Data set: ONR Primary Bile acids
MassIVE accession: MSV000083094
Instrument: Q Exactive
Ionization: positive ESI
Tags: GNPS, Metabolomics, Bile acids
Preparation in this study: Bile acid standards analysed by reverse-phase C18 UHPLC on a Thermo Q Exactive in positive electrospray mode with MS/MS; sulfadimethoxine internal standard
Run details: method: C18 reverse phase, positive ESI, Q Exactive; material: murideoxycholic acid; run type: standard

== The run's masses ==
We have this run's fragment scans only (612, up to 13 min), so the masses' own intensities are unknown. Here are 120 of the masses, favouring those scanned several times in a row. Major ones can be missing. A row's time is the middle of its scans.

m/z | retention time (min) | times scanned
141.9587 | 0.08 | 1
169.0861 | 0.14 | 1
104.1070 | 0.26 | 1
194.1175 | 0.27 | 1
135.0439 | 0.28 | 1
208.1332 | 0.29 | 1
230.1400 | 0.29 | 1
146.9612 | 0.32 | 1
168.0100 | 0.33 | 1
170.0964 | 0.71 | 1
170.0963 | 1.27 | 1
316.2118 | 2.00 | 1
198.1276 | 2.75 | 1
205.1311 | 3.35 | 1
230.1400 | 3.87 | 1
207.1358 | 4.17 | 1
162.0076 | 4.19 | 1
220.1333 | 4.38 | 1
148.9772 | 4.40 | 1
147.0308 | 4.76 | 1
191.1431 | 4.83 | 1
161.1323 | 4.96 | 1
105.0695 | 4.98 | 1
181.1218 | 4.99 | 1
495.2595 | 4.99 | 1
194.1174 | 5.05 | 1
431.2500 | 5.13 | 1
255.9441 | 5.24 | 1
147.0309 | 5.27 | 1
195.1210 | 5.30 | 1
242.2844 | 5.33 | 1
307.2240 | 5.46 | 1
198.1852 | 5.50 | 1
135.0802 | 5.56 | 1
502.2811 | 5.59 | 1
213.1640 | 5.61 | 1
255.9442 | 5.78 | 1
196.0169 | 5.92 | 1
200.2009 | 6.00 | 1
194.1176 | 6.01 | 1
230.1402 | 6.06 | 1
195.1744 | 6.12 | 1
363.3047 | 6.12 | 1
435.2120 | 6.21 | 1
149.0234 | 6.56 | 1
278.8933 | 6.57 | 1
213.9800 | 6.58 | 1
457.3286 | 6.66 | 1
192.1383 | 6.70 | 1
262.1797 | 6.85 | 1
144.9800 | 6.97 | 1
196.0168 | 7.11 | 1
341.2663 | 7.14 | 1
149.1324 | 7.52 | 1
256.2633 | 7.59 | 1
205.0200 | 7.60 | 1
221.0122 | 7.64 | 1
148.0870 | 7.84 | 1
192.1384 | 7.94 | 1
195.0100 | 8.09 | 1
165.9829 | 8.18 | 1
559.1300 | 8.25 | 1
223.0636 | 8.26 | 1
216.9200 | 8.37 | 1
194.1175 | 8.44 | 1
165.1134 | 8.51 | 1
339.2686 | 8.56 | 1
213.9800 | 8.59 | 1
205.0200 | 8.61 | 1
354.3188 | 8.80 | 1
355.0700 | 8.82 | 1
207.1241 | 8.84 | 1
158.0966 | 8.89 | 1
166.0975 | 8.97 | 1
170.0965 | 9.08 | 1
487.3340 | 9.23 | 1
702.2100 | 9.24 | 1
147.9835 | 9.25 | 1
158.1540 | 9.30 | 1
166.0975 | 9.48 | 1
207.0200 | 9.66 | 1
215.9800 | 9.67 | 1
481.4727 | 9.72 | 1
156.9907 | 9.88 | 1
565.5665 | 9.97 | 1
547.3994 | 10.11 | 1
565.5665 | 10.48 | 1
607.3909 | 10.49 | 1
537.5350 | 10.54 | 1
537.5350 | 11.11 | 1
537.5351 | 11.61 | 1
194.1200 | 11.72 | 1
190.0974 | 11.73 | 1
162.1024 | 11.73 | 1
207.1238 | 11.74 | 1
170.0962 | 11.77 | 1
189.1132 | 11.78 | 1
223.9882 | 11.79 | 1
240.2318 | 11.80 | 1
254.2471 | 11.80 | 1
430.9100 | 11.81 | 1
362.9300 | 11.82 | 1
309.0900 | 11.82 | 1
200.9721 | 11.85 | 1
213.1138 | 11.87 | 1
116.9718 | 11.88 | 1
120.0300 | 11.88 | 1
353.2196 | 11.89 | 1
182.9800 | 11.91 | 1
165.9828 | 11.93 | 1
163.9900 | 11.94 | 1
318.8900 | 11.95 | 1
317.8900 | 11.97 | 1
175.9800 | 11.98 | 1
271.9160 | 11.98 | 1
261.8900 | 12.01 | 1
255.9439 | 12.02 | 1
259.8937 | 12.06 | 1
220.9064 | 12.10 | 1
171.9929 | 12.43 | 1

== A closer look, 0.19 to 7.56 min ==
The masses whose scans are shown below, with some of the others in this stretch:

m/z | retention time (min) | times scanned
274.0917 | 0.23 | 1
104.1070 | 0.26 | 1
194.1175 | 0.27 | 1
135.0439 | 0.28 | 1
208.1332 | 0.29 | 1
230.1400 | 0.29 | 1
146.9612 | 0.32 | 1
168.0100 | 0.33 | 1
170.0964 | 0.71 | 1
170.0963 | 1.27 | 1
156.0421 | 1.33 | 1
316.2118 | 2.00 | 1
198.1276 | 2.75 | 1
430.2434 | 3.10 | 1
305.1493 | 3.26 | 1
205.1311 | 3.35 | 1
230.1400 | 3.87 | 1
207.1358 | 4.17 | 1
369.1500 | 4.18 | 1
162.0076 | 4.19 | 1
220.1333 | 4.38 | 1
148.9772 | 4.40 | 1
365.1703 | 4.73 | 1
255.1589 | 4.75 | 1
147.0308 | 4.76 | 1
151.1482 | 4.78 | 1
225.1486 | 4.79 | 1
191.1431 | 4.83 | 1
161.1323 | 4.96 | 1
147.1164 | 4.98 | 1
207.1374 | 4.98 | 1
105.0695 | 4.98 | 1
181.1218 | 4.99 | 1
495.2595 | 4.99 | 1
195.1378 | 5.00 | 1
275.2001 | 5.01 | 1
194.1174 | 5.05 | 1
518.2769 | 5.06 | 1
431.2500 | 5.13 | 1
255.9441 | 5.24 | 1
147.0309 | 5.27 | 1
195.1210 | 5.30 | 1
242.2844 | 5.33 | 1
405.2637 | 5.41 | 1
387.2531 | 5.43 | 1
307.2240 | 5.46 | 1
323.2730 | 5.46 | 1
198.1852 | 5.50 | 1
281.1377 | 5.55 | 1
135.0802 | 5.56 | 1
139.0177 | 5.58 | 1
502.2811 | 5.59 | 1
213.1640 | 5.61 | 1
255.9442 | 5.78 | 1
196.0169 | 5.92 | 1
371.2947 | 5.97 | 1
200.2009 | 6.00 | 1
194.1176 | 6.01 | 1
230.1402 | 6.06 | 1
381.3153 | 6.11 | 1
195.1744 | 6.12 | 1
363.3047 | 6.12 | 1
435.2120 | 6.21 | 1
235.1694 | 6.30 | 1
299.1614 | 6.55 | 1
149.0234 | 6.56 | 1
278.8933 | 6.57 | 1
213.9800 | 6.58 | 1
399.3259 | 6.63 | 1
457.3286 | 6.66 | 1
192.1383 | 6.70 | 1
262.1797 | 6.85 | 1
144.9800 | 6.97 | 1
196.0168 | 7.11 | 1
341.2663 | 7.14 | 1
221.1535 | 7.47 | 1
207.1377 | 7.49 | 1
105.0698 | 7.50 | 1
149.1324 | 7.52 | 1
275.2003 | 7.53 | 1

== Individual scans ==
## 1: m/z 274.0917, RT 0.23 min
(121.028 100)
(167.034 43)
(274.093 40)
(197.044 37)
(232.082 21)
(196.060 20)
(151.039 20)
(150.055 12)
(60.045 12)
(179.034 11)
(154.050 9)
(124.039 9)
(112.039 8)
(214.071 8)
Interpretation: Ion formula C11H16NO7+; adduct and structure open. Estimated probability 1.00. Class: Organooxygen compounds.
Peak assignments:
- m/z 274.093 C11H16NO7+ (precursor)
- m/z 232.082 C9H14NO6+ (C2H2O lost)
- m/z 214.071 C9H12NO5+ (C2H4O2 lost)
- m/z 197.044 C9H9O5+ (C2H7NO2 lost)
- m/z 196.060 C9H10NO4+ (C2H6O3 lost)
- m/z 179.034 C9H7O4+
- m/z 167.034 C8H7O4+
- m/z 154.050 C7H8NO3+
- m/z 151.039 C8H7O3+
- m/z 150.055 C8H8NO2+
- m/z 124.039 C6H6NO2+
- m/z 121.028 C7H5O2+
- m/z 112.039 C5H6NO2+
- m/z 60.045 C2H6NO+

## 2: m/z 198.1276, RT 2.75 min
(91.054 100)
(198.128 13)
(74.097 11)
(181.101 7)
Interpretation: Ion formula C14H16N+; adduct and structure open. Estimated probability 1.00. Class: Benzene and substituted derivatives.
Peak assignments:
- m/z 198.128 C14H16N+ (precursor)
- m/z 181.101 C14H13+ (NH3 lost)
- m/z 91.054 C7H7+

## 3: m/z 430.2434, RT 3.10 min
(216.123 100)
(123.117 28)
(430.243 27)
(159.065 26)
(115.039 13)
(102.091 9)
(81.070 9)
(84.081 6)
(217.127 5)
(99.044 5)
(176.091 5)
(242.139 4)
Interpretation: Ion formula C21H36NO8+; adduct and structure open. Estimated probability 0.99. Class: Carboxylic acids and derivatives.
Peak assignments:
- m/z 430.243 C21H36NO8+ (precursor)
- m/z 242.139 C12H20NO4+
- m/z 216.123 C10H18NO4+
- m/z 176.091 C7H14NO4+
- m/z 159.065 C7H11O4+
- m/z 123.117 C9H15+
- m/z 115.039 C5H7O3+
- m/z 102.091 C5H12NO+
- m/z 99.044 C5H7O2+
- m/z 84.081 C5H10N+
- m/z 81.070 C6H9+

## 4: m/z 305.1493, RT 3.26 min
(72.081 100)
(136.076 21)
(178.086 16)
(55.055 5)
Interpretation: Likely formula C16H20N2O4 ([M+H]+, ion C16H21N2O4+). Estimated probability 0.79.
Peak assignments:
- m/z 178.086 C10H12NO2+
- m/z 136.076 C8H10NO+
- m/z 72.081 C4H10N+
- m/z 55.055 C4H7+

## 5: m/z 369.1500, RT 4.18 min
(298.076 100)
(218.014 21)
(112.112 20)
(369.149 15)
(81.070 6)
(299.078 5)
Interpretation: [M+H]+ of C19H26Cl2N2O: CN(C(=O)Cc1ccc(Cl)c(Cl)c1)C1CCCCC1N1CCCC1. Estimated probability 1.00. Class: Benzene and substituted derivatives.
Peak assignments:
- m/z 369.149 C19H27Cl2N2O+ (precursor)
- m/z 298.076 C15H18Cl2NO+ (C4H9N lost)
- m/z 218.014 C9H10Cl2NO+
- m/z 112.112 C7H14N+
- m/z 81.070 C6H9+
Chance of each structure for C19H26Cl2N2O [M+H]+:
- CN(C(=O)Cc1ccc(Cl)c(Cl)c1)C1CCCCC1N1CCCC1 100%
- none of these 0%

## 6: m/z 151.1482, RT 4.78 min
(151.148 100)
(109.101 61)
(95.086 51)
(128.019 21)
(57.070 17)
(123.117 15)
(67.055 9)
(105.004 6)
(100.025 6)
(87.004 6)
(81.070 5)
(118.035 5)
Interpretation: Ion formula C11H19+; adduct and structure open. Estimated probability 1.00.
Peak assignments:
- m/z 151.148 C11H19+ (precursor)
- m/z 123.117 C9H15+ (C2H4 lost)
- m/z 109.101 C8H13+ (C3H6 lost)
- m/z 95.086 C7H11+ (C4H8 lost)
- m/z 81.070 C6H9+ (C5H10 lost)
- m/z 67.055 C5H7+ (C6H12 lost)
- m/z 57.070 C4H9+ (C7H10 lost)

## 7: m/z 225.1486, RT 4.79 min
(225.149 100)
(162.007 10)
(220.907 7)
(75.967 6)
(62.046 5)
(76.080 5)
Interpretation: Best ion formula, uncertain: C13H21O3+. Another ion of the same compound would help confirm this.

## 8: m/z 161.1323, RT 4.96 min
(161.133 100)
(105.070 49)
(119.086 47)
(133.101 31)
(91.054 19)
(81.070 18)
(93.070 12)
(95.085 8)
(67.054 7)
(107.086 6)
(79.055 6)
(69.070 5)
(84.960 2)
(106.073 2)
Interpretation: Ion formula C12H17+; adduct and structure open. Estimated probability 0.99.
Peak assignments:
- m/z 161.133 C12H17+ (precursor)
- m/z 133.101 C10H13+ (C2H4 lost)
- m/z 119.086 C9H11+ (C3H6 lost)
- m/z 107.086 C8H11+ (C4H6 lost)
- m/z 105.070 C8H9+ (C4H8 lost)
- m/z 95.085 C7H11+ (C5H6 lost)
- m/z 93.070 C7H9+ (C5H8 lost)
- m/z 91.054 C7H7+ (C5H10 lost)
- m/z 81.070 C6H9+ (C6H8 lost)
- m/z 79.055 C6H7+ (C6H10 lost)
- m/z 69.070 C5H9+ (C7H8 lost)
- m/z 67.054 C5H7+ (C7H10 lost)

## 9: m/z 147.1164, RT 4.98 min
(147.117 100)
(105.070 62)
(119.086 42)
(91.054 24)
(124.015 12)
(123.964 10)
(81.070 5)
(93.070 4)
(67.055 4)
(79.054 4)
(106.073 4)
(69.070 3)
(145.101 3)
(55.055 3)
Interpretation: Ion formula C11H15+; adduct and structure open. Estimated probability 1.00.
Peak assignments:
- m/z 147.117 C11H15+ (precursor)
- m/z 119.086 C9H11+ (C2H4 lost)
- m/z 105.070 C8H9+ (C3H6 lost)
- m/z 93.070 C7H9+ (C4H6 lost)
- m/z 91.054 C7H7+ (C4H8 lost)
- m/z 81.070 C6H9+ (C5H6 lost)
- m/z 79.054 C6H7+ (C5H8 lost)
- m/z 69.070 C5H9+ (C6H6 lost)
- m/z 67.055 C5H7+ (C6H8 lost)
- m/z 55.055 C4H7+ (C7H8 lost)

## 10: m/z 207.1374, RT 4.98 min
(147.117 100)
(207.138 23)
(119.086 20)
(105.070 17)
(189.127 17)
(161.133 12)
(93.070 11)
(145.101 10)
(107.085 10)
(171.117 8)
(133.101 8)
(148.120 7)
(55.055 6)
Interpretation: Ion formula C13H19O2+; adduct and structure open. Estimated probability 1.00.
Peak assignments:
- m/z 207.138 C13H19O2+ (precursor)
- m/z 189.127 C13H17O+ (H2O lost)
- m/z 171.117 C13H15+ (2 H2O lost)
- m/z 161.133 C12H17+ (CH2O2 lost)
- m/z 147.117 C11H15+ (C2H4O2 lost)
- m/z 145.101 C11H13+ (C2H6O2 lost)
- m/z 133.101 C10H13+ (C3H6O2 lost)
- m/z 119.086 C9H11+ (C4H8O2 lost)
- m/z 107.085 C8H11+
- m/z 105.070 C8H9+
- m/z 93.070 C7H9+
- m/z 55.055 C4H7+

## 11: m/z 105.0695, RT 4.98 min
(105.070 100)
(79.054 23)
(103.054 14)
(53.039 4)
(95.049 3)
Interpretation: Ion formula C8H9+; adduct and structure open. Estimated probability 1.00.
Peak assignments:
- m/z 105.070 C8H9+ (precursor)
- m/z 79.054 C6H7+ (C2H2 lost)
- m/z 53.039 C4H5+ (C4H4 lost)

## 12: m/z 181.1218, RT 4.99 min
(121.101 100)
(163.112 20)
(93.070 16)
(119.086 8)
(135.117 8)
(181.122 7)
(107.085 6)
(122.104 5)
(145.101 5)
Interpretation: Ion formula C11H17O2+; adduct and structure open. Estimated probability 1.00.
Peak assignments:
- m/z 181.122 C11H17O2+ (precursor)
- m/z 163.112 C11H15O+ (H2O lost)
- m/z 145.101 C11H13+ (2 H2O lost)
- m/z 135.117 C10H15+ (CH2O2 lost)
- m/z 121.101 C9H13+ (C2H4O2 lost)
- m/z 119.086 C9H11+ (C2H6O2 lost)
- m/z 107.085 C8H11+ (C3H6O2 lost)
- m/z 93.070 C7H9+ (C4H8O2 lost)

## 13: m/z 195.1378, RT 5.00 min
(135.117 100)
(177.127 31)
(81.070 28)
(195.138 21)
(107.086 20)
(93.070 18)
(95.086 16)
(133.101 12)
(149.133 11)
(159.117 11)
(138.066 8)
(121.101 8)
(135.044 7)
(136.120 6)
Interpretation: Ion formula C12H19O2+; adduct and structure open. Estimated probability 1.00. Class: Lactones.
Peak assignments:
- m/z 195.138 C12H19O2+ (precursor)
- m/z 177.127 C12H17O+ (H2O lost)
- m/z 159.117 C12H15+ (2 H2O lost)
- m/z 149.133 C11H17+ (CH2O2 lost)
- m/z 135.117 C10H15+ (C2H4O2 lost)
- m/z 133.101 C10H13+ (C2H6O2 lost)
- m/z 121.101 C9H13+ (C3H6O2 lost)
- m/z 107.086 C8H11+ (C4H8O2 lost)
- m/z 95.086 C7H11+
- m/z 93.070 C7H9+
- m/z 81.070 C6H9+

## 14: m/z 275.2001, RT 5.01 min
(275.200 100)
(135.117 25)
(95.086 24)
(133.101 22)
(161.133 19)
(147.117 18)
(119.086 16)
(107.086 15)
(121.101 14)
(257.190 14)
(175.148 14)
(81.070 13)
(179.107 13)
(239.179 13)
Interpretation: Ion formula C18H27O2+; adduct and structure open. Estimated probability 1.00.
Peak assignments:
- m/z 275.200 C18H27O2+ (precursor)
- m/z 257.190 C18H25O+ (H2O lost)
- m/z 239.179 C18H23+ (2 H2O lost)
- m/z 179.107 C11H15O2+ (C7H12 lost)
- m/z 175.148 C13H19+
- m/z 161.133 C12H17+
- m/z 147.117 C11H15+
- m/z 135.117 C10H15+
- m/z 133.101 C10H13+
- m/z 121.101 C9H13+
- m/z 119.086 C9H11+
- m/z 107.086 C8H11+
- m/z 95.086 C7H11+
- m/z 81.070 C6H9+

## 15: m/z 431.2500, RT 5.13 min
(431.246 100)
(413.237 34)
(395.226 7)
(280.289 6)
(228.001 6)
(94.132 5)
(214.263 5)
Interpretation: Tentative formulas, best first: C18H39O11+ 0.21. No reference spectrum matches.

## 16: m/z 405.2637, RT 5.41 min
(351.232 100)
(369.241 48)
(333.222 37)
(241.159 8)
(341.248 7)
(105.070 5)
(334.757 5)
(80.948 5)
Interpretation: Likely formula C24H36O5 ([M+H]+, ion C24H37O5+). Estimated probability 0.93. Class: Steroids and steroid derivatives.
Peak assignments:
- m/z 351.232 C24H31O2+ (3 H2O lost)
- m/z 341.248 C23H33O2+ (CH2O2 + H2O lost)
- m/z 333.222 C24H29O+
- m/z 241.159 C17H21O+
- m/z 105.070 C8H9+
Chance of each structure for C24H36O5 [M+H]+:
- 6,7-diketolithocholic acid, CC(CCC(=O)O)C1CCC2C3C(=O)C(=O)C4CC(O)CCC4(C)C3CCC12C 20%
- 3alpha,12alpha-Dihydroxy-6-oxo-5beta-chol-7-en-24-oic Acid, CC(CCC(=O)O)C1CCC2C3=CC(=O)C4CC(O)CCC4(C)C3CC(O)C21C 12%
- 7alpha,12alpha-dihydroxy-3-oxochol-4-en-24-oate, CC(CCC(=O)O)C1CCC2C3C(O)CC4=CC(=O)CCC4(C)C3CC(O)C12C 8%
- 2beta,3beta-Dihydroxy-6-oxo-5alpha-chol-7-en-24-oic acid, CC(CCC(=O)O)C1CCC2C3=CC(=O)C4CC(O)C(O)CC4(C)C3CCC21C 5%
- CC(CCC(=O)O)C1CCC2C3C(O)CC4=CC(=O)CCC4(C)C3(O)CCC12C 4%
- none of these 51%

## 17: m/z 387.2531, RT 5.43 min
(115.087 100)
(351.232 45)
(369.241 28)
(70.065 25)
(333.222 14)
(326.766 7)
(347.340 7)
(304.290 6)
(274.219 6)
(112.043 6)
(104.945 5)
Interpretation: Losses from the precursor: 2 H2O to 351.232, 3 H2O to 333.222. Formula: undetermined. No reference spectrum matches.

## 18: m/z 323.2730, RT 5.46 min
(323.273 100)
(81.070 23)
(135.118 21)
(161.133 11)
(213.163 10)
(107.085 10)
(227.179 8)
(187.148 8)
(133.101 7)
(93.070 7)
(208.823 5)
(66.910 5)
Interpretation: Best ion formula, uncertain: C24H35+. Estimated probability 0.78.
Peak assignments:
- m/z 323.273 C24H35+ (precursor)
- m/z 227.179 C17H23+ (C7H12 lost)
- m/z 213.163 C16H21+
- m/z 187.148 C14H19+
- m/z 161.133 C12H17+
- m/z 135.118 C10H15+
- m/z 133.101 C10H13+
- m/z 107.085 C8H11+
- m/z 93.070 C7H9+
- m/z 81.070 C6H9+

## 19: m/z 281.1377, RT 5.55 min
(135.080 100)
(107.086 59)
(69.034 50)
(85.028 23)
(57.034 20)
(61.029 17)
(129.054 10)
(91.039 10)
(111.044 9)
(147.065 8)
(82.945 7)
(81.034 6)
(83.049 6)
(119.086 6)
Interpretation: Ion formula C15H21O5+; adduct and structure open. Estimated probability 1.00.
Peak assignments:
- m/z 147.065 C6H11O4+
- m/z 135.080 C9H11O+
- m/z 129.054 C6H9O3+
- m/z 119.086 C9H11+
- m/z 111.044 C6H7O2+
- m/z 107.086 C8H11+
- m/z 91.039 C3H7O3+
- m/z 85.028 C4H5O2+
- m/z 83.049 C5H7O+
- m/z 81.034 C5H5O+
- m/z 69.034 C4H5O+
- m/z 61.029 C2H5O2+
- m/z 57.034 C3H5O+
Chance of each structure for C15H22O6 [M+H-H2O]+:
- Cc1ccc(C2OC(CO)C(O)C(C(O)CO)O2)cc1C 27%
- Cc1ccc(C2OCC(O)C(C(O)C(O)CO)O2)cc1C 9%
- Cc1ccc(C2OCC(O)C(C(O)C(O)CO)O2)c(C)c1 7%
- none of these 57%

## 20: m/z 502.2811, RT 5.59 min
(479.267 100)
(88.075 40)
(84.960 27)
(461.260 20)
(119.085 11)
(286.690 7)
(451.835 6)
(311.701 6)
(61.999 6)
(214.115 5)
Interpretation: Formula: undetermined. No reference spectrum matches.

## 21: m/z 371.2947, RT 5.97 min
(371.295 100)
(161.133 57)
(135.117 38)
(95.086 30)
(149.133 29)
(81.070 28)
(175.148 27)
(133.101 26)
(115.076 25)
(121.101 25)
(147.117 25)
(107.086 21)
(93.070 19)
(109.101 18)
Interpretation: Likely Methyl Deoxycholate, COC(=O)CCC(C)C1CCC2C3CCC4CC(O)CCC4(C)C3CC(O)C12C or a close isomer (C25H42O4, [M+H-2H2O]+). Estimated probability 0.83. Class: Steroids and steroid derivatives.
Peak assignments:
- m/z 371.295 C25H39O2+ (precursor)
- m/z 175.148 C13H19+
- m/z 161.133 C12H17+
- m/z 149.133 C11H17+
- m/z 147.117 C11H15+
- m/z 135.117 C10H15+
- m/z 133.101 C10H13+
- m/z 121.101 C9H13+
- m/z 115.076 C6H11O2+
- m/z 109.101 C8H13+
- m/z 107.086 C8H11+
- m/z 95.086 C7H11+
- m/z 93.070 C7H9+
- m/z 81.070 C6H9+
Chance of each structure:
- Methyl Deoxycholate, COC(=O)CCC(C)C1CCC2C3CCC4CC(O)CCC4(C)C3CC(O)C12C as [M+H-2H2O]+ 24%
- COC(=O)CCC(C)C1CCC2C3C(O)CC4CC(O)CCC4(C)C3CCC12C as [M+H-2H2O]+ 6%
- COC(=O)CCC(C)C1CCC2C3CCC4C=CCCC4(C)C3CC(O)C12C as [M+H-H2O]+ 5%
- COC(=O)CCC(C)C1CCC2C3CCC4CC(O)CCC4(C)C3C(O)CC12C as [M+H-2H2O]+ 5%
- CC(CCC(=O)O)C1(C)CCC2C3C(O)CC4CC(O)CCC4(C)C3CCC21C as [M+H-2H2O]+ 3%
- none of these 57%

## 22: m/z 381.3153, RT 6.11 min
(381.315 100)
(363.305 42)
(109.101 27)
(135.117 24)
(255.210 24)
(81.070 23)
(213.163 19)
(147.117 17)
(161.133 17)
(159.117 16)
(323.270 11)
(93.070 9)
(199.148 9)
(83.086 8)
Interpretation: Ion formula C27H41O+; adduct and structure open. Estimated probability 0.99. Class: Steroids and steroid derivatives.
Peak assignments:
- m/z 381.315 C27H41O+ (precursor)
- m/z 363.305 C27H39+ (H2O lost)
- m/z 255.210 C19H27+
- m/z 213.163 C16H21+
- m/z 199.148 C15H19+
- m/z 161.133 C12H17+
- m/z 159.117 C12H15+
- m/z 147.117 C11H15+
- m/z 135.117 C10H15+
- m/z 109.101 C8H13+
- m/z 93.070 C7H9+
- m/z 83.086 C6H11+
- m/z 81.070 C6H9+

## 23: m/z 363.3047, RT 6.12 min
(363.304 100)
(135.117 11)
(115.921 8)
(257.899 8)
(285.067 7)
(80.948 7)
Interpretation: Ion formula C27H39+; adduct and structure open. Another ion of the same compound would help confirm this.

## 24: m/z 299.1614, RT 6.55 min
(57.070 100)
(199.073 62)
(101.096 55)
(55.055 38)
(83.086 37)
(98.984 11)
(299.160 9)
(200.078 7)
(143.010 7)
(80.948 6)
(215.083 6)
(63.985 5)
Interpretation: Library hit: Bis(2-butoxyethyl) hydrogen phosphate; C12H27O6P; [M+H]+; C(CC)COCCOP(=O)(O)OCCOCCCC. No standard was run, so an isomer is possible.
Peak assignments:
- m/z 299.160 C12H28O6P+ (precursor)
- m/z 199.073 C6H16O5P+
- m/z 143.010 C2H8O5P+
- m/z 101.096 C6H13O+
- m/z 98.984 H4O4P+
- m/z 83.086 C6H11+
- m/z 57.070 C4H9+
- m/z 55.055 C4H7+

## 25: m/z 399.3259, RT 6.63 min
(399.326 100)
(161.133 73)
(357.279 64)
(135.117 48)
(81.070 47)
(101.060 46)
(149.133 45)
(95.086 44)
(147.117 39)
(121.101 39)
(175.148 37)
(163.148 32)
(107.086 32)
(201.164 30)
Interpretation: Ion formula C27H43O2+; adduct and structure open. Estimated probability 0.92. Class: Steroids and steroid derivatives.
Peak assignments:
- m/z 399.326 C27H43O2+ (precursor)
- m/z 357.279 C24H37O2+ (C3H6 lost)
- m/z 201.164 C15H21+
- m/z 175.148 C13H19+
- m/z 163.148 C12H19+
- m/z 161.133 C12H17+
- m/z 149.133 C11H17+
- m/z 147.117 C11H15+
- m/z 135.117 C10H15+
- m/z 121.101 C9H13+
- m/z 107.086 C8H11+
- m/z 101.060 C5H9O2+
- m/z 95.086 C7H11+
- m/z 81.070 C6H9+

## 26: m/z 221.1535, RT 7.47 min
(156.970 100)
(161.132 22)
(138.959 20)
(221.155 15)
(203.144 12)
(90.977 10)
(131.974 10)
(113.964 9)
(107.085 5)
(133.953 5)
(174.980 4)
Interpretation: Best ion formula, uncertain: C14H21O2+. This spectrum alone may not be enough to confirm it. Much of the strong signal is not assigned to this ion.

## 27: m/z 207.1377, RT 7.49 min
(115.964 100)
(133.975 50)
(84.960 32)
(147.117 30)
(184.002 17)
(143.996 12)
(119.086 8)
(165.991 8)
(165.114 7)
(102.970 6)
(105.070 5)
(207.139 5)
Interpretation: Best ion formula, uncertain: C13H19O2+. Much of the strong signal is not assigned to this ion.

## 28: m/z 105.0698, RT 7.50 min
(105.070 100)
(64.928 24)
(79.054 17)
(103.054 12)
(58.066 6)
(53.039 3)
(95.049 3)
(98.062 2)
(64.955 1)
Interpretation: Ion formula C8H9+; adduct and structure open. May be an in-source fragment.

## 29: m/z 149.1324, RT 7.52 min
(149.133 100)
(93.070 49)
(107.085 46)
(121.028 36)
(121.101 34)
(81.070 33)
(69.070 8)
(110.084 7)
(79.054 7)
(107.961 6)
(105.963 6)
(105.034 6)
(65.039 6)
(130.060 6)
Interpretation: Ion formula C11H17+; adduct and structure open. Estimated probability 1.00.
Peak assignments:
- m/z 149.133 C11H17+ (precursor)
- m/z 121.101 C9H13+ (C2H4 lost)
- m/z 107.085 C8H11+ (C3H6 lost)
- m/z 93.070 C7H9+ (C4H8 lost)
- m/z 81.070 C6H9+ (C5H8 lost)
- m/z 79.054 C6H7+ (C5H10 lost)
- m/z 69.070 C5H9+ (C6H8 lost)
- m/z 65.039 C5H5+ (C6H12 lost)

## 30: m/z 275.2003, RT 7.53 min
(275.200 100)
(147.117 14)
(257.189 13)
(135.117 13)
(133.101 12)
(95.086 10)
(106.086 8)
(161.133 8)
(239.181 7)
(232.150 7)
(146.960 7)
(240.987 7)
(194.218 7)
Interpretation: Likely formula C18H26O2 ([M+H]+, ion C18H27O2+). Estimated probability 0.80.
Peak assignments:
- m/z 275.200 C18H27O2+ (precursor)
- m/z 239.181 C18H23+ (2 H2O lost)
- m/z 161.133 C12H17+
- m/z 147.117 C11H15+
- m/z 135.117 C10H15+
- m/z 133.101 C10H13+
- m/z 95.086 C7H11+
Chance of each structure for C18H26O2 [M+H]+:
- Nandrolone, CC12CCC3C4CCC(=O)C=C4CCC3C1CCC2O 23%
- CC12CC3CCC4CC(=O)CCC4C3CC1CCC2=O 18%
- (5alpha)-Estrane-3,17-dione, CC12CCC3C4CCC(=O)CC4CCC3C1CCC2=O 13%
- CC12CCC3CC4CC(=O)CCC4CC3C1CCC2=O 9%
- CC12CCC3C4CC(=O)CCC4CCC3C1CCC2=O 4%
- none of these 33%

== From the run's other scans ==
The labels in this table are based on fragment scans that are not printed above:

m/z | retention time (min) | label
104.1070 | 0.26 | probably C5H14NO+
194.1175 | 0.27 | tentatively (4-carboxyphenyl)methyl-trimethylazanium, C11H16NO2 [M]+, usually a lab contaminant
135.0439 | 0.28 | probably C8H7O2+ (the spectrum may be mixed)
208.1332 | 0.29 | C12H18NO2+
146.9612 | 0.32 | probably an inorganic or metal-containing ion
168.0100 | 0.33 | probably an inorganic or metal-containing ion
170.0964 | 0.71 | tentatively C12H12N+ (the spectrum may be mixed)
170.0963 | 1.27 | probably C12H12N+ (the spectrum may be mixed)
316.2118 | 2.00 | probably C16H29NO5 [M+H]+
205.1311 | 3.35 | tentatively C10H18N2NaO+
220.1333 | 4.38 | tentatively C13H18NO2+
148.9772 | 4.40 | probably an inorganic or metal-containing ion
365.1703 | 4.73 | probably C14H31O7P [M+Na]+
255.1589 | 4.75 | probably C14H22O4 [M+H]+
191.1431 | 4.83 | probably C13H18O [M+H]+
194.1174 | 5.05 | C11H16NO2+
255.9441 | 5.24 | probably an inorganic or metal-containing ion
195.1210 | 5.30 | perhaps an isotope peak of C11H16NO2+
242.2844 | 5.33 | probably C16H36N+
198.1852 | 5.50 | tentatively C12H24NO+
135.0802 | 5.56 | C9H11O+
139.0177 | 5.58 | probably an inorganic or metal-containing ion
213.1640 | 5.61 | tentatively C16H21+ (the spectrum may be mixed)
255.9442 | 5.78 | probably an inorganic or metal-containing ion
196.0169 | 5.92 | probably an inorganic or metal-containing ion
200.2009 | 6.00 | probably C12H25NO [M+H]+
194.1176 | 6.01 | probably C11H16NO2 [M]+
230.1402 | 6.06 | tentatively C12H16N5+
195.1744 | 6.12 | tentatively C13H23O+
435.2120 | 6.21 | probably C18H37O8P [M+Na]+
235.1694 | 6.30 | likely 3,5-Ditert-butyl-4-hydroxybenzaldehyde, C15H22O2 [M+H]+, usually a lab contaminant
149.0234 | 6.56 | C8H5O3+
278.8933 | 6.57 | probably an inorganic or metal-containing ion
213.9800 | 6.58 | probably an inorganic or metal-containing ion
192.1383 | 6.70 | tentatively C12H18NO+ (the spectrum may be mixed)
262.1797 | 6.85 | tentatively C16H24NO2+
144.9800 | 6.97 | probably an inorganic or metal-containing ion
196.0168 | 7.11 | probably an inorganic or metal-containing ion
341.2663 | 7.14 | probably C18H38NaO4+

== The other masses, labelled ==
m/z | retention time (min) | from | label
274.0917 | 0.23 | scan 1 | C11H16NO7+
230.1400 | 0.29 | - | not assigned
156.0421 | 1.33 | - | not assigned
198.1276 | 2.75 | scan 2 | C14H16N+
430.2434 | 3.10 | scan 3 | C21H36NO8+
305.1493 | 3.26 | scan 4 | probably C16H20N2O4 [M+H]+
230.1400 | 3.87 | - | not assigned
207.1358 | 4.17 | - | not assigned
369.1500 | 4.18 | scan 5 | CN(C(=O)Cc1ccc(Cl)c(Cl)c1)C1CCCCC1N1CCCC1, C19H26Cl2N2O [M+H]+
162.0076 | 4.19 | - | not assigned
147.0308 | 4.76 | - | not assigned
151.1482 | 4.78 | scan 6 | C11H19+
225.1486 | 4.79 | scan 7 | tentatively C13H21O3+
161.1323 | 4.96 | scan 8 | C12H17+
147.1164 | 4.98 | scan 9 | C11H15+
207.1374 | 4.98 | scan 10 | C13H19O2+
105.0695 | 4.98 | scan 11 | C8H9+
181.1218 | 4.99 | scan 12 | C11H17O2+
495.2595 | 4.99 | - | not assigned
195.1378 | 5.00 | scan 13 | C12H19O2+
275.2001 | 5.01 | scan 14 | C18H27O2+
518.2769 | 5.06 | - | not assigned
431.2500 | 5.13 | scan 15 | not assigned
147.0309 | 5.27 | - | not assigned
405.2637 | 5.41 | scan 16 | probably C24H36O5 [M+H]+
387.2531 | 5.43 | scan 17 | not assigned
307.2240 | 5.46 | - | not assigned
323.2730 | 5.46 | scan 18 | tentatively C24H35+
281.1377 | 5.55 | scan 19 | C15H21O5+
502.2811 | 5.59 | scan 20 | not assigned
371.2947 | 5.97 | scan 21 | likely Methyl Deoxycholate or an isomer, C25H42O4 [M+H-2H2O]+
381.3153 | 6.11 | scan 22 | C27H41O+
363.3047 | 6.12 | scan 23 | probably C27H39+
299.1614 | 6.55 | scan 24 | putatively Bis(2-butoxyethyl) hydrogen phosphate, C12H27O6P [M+H]+, usually a lab contaminant
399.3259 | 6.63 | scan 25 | C27H43O2+
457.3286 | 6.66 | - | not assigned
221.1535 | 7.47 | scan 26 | tentatively C14H21O2+ (the spectrum may be mixed)
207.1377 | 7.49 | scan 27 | tentatively C13H19O2+ (the spectrum may be mixed)
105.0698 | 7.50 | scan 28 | probably C8H9+
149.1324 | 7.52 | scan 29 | C11H17+
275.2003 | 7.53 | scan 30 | probably C18H26O2 [M+H]+